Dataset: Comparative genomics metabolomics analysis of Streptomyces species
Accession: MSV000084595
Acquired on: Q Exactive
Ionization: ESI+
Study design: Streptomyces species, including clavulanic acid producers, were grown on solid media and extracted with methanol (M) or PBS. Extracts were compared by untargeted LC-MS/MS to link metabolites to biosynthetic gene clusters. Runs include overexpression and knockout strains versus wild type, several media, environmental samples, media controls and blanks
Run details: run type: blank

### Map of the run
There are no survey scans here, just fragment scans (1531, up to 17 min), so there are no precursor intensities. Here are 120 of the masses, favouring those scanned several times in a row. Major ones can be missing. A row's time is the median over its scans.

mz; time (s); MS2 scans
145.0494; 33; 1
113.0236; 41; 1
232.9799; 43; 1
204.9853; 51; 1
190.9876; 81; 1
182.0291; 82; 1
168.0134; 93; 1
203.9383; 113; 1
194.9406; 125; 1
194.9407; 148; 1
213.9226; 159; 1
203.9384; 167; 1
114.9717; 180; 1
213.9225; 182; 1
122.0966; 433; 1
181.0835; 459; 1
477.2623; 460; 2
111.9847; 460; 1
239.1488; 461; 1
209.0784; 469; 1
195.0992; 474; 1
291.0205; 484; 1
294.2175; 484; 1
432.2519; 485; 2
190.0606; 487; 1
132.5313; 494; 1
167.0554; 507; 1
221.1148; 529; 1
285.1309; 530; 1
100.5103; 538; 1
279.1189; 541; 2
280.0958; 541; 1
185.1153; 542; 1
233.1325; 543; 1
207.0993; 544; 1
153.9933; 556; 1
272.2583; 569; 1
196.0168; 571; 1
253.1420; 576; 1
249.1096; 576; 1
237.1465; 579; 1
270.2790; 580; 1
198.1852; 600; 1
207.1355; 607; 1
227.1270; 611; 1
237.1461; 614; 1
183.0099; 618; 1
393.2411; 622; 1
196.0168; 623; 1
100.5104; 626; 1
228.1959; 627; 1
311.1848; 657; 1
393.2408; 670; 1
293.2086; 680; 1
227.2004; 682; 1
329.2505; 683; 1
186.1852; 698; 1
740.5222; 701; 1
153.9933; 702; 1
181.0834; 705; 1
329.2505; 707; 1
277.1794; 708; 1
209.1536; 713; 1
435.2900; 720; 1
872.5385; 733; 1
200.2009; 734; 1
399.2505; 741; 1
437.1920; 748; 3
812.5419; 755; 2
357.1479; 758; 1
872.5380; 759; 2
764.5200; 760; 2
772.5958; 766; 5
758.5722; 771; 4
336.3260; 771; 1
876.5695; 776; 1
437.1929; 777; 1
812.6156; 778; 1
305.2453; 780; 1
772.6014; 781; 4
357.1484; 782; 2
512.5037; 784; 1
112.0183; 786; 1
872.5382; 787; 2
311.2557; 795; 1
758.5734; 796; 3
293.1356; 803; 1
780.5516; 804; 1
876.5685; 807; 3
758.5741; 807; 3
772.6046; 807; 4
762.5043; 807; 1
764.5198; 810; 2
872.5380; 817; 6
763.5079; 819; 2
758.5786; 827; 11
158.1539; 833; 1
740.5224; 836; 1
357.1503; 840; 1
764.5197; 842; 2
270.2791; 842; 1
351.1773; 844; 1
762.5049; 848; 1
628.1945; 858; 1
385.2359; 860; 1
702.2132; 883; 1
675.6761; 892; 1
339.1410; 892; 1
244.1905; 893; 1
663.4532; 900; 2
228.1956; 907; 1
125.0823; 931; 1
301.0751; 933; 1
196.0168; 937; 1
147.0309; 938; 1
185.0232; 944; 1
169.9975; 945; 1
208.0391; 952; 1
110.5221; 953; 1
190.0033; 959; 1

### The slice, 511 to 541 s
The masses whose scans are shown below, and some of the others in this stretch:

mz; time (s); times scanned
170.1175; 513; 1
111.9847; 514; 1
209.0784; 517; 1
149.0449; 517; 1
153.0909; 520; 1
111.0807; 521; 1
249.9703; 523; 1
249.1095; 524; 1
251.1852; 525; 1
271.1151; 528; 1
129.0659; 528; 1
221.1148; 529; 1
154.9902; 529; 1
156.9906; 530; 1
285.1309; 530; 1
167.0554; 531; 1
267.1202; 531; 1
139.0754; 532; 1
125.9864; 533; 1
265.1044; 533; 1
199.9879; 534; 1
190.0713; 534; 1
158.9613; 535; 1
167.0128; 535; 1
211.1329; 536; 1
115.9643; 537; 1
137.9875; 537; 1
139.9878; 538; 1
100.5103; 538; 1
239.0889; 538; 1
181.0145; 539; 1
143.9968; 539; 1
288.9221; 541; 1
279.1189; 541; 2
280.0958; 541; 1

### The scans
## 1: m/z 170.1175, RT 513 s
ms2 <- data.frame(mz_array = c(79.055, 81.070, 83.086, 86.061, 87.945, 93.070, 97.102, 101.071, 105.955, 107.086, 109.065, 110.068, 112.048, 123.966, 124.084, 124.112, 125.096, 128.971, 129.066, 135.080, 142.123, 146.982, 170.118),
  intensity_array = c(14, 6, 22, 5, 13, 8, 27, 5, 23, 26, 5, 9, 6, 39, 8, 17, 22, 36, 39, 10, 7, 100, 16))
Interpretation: C9H16NO2+; most likely C9H15NO2 as [M+H]+. No structure assigned. Much of the strong signal is not assigned to this ion.

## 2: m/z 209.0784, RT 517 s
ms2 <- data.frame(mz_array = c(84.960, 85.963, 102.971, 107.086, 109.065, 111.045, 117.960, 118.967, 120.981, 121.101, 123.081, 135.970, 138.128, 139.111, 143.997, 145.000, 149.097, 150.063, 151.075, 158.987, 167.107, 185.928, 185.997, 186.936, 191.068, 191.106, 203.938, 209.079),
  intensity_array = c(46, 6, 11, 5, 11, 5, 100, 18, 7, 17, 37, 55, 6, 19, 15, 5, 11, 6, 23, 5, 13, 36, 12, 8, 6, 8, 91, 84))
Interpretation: Ion formula C9H14NaO4+; adduct and structure open. This ion alone may not settle the call. Much of the strong signal is not assigned to this ion.

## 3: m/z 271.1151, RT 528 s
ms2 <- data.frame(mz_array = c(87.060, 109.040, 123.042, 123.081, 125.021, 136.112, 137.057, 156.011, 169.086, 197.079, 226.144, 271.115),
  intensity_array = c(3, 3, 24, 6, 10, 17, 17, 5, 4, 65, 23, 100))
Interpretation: Ion formula probably C11H20NaO6+. This spectrum alone may not be enough to confirm it.
Peak formulas, by exact mass:
- 123.042 C5H8NaO2+
- 123.081 C8H11O+
- 125.021 C4H6NaO3+
- 137.057 C6H10NaO2+
- 169.086 C9H13O3+
- 197.079 C8H14NaO4+ (loss of C3H6O2)
- 271.115 C11H20NaO6+ (precursor)

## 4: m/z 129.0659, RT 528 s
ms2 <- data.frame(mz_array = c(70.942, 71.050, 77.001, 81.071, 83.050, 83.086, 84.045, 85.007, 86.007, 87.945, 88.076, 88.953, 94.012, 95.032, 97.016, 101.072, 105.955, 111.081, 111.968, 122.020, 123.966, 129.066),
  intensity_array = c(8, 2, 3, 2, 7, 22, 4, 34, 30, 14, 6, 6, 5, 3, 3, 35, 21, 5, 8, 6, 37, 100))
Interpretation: Ion formula probably C5H9N2O2+. This spectrum alone may not be enough to confirm it. Much of the strong signal is not assigned to this ion.

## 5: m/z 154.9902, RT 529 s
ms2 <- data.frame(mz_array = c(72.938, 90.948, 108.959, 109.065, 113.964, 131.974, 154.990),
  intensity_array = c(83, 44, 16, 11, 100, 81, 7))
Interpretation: Reads as inorganic or metal-containing ion.

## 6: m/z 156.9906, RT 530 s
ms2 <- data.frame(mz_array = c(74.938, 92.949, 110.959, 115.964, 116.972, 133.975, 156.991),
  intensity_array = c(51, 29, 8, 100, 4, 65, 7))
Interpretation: Reads as inorganic or metal-containing ion.

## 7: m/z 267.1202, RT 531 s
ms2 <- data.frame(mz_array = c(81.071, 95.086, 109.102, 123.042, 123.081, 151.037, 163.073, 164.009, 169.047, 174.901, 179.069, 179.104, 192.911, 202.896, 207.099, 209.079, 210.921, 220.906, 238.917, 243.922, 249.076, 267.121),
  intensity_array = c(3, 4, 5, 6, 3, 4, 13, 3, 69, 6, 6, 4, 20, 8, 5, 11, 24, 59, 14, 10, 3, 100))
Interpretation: Ion formula C12H20NaO5+; adduct and structure open. A better scan would help confirm this.

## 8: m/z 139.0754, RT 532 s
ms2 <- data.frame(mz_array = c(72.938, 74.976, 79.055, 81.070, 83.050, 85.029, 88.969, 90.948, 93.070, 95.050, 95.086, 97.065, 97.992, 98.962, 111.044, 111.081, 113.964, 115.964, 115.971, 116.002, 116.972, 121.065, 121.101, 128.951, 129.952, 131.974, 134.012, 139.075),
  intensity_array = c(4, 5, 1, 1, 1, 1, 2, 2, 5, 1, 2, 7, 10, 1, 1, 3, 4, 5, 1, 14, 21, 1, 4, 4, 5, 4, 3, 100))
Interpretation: Ion formula probably C8H11O2+.

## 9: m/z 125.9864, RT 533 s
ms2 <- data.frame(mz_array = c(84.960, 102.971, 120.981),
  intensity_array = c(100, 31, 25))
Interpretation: Probably not a sample metabolite as such: calcium adduct ion, CaC3H4NO2+.

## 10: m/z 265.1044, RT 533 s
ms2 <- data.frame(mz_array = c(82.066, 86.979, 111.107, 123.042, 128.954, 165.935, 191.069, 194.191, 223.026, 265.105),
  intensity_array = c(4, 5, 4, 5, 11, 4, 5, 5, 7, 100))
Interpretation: Ion formula probably C12H18NaO5+. This ion alone may not settle the call.

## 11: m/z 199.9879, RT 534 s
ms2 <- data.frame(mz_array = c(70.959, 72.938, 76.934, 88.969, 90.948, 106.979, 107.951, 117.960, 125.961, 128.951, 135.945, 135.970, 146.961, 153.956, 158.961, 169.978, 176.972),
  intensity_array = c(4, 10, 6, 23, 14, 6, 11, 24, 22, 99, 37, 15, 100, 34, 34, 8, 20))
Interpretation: Reads as inorganic or metal-containing ion.

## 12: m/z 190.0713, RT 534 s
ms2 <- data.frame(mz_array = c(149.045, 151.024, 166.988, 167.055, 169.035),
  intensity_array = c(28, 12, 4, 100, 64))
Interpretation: Reads as siloxane background ion.

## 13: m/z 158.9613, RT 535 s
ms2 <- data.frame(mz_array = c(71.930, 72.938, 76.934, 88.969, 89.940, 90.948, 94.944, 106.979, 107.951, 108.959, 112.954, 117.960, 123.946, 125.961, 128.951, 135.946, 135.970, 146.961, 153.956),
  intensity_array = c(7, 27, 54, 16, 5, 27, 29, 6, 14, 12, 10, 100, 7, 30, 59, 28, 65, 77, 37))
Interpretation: Reads as salt cluster ion.

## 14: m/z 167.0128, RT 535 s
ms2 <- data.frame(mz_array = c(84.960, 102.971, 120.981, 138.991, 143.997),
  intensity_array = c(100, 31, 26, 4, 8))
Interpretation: Reads as inorganic or metal-containing ion.

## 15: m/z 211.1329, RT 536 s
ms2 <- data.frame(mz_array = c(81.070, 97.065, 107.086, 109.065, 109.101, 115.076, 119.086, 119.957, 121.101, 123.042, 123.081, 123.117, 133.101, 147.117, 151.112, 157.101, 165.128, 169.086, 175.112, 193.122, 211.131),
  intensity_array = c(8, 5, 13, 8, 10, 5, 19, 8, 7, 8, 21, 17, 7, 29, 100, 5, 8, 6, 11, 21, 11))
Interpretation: C12H19O3+; most likely C12H18O3 as [M+H]+. No structure assigned.
Peak formulas, by exact mass:
- 81.070 C6H9+
- 97.065 C6H9O+
- 107.086 C8H11+
- 109.065 C7H9O+
- 109.101 C8H13+
- 115.076 C6H11O2+ (loss of C6H8O)
- 119.086 C9H11+ (loss of C3H8O3)
- 121.101 C9H13+ (loss of C3H6O3)
- 123.081 C8H11O+ (loss of C4H8O2)
- 123.117 C9H15+ (loss of C3H4O3)
- 133.101 C10H13+ (loss of C2H6O3)
- 147.117 C11H15+ (loss of CH2O2 + H2O)
- 151.112 C10H15O+ (loss of C2H4O2)
- 157.101 C12H13+ (loss of 3 H2O)
- 165.128 C11H17O+ (loss of CH2O2)
- 169.086 C9H13O3+ (loss of C3H6)
- 175.112 C12H15O+ (loss of 2 H2O)
- 193.122 C12H17O2+ (loss of H2O)

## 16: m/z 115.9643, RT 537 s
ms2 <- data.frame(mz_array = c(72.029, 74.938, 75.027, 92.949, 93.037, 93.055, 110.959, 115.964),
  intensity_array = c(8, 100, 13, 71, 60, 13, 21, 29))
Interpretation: Reads as inorganic or metal-containing ion.

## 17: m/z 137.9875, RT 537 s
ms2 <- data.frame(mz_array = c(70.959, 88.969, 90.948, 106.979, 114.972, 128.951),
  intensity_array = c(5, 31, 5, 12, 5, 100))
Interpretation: Reads as inorganic or metal-containing ion.

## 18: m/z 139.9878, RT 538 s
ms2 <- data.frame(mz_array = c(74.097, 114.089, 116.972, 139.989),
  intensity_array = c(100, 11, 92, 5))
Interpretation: Reads as inorganic or metal-containing ion.

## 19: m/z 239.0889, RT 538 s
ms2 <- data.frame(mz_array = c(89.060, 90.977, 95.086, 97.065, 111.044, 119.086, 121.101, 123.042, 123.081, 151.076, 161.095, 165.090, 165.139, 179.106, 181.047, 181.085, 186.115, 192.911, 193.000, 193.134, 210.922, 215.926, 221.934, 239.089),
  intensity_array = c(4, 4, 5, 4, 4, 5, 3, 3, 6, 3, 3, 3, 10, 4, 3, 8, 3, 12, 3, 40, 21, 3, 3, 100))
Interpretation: Ion formula probably C10H16NaO5+. This ion alone may not settle the call.

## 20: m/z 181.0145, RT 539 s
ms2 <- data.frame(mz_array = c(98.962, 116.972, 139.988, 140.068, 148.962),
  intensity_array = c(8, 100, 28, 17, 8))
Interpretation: Reads as inorganic or metal-containing ion.

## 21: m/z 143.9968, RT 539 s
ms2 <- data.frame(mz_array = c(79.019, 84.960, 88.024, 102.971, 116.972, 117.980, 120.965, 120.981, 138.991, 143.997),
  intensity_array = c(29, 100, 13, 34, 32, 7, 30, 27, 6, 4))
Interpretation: Reads as inorganic or metal-containing ion.

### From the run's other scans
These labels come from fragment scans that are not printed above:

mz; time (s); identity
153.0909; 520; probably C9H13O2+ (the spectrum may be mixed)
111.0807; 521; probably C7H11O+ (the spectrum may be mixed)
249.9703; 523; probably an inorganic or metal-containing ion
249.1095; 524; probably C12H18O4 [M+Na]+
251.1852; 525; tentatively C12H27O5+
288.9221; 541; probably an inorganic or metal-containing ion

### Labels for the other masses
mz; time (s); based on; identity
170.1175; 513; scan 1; probably C9H15NO2 [M+H]+ (the spectrum may be mixed)
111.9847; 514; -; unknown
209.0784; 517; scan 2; probably C9H14NaO4+ (the spectrum may be mixed)
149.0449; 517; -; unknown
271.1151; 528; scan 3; tentatively C11H20NaO6+
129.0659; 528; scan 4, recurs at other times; tentatively C5H9N2O2+ (the spectrum may be mixed) (perhaps background, or a peak's tail)
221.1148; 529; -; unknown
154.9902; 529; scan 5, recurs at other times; probably an inorganic or metal-containing ion (perhaps background, or a peak's tail)
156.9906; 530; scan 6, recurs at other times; probably an inorganic or metal-containing ion (perhaps background, or a peak's tail)
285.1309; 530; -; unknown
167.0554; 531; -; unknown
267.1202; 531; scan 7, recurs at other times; probably C12H20NaO5+ (perhaps background, or a peak's tail)
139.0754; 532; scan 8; tentatively C8H11O2+
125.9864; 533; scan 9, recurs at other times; probably a calcium adduct ion (perhaps background, or a peak's tail)
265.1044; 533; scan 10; tentatively C12H18NaO5+
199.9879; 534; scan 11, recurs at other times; probably an inorganic or metal-containing ion (perhaps background, or a peak's tail)
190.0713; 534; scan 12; probably a siloxane background ion
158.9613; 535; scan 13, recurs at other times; probably a salt cluster ion (perhaps background, or a peak's tail)
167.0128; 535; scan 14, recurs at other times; probably an inorganic or metal-containing ion (perhaps background, or a peak's tail)
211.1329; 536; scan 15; probably C12H18O3 [M+H]+
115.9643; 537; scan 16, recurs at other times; probably an inorganic or metal-containing ion (perhaps background, or a peak's tail)
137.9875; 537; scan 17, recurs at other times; probably an inorganic or metal-containing ion (perhaps background, or a peak's tail)
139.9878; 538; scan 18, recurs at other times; probably an inorganic or metal-containing ion (perhaps background, or a peak's tail)
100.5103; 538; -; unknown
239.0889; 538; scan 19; tentatively C10H16NaO5+
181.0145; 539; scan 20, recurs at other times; probably an inorganic or metal-containing ion (perhaps background, or a peak's tail)
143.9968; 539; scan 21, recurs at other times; probably an inorganic or metal-containing ion (perhaps background, or a peak's tail)
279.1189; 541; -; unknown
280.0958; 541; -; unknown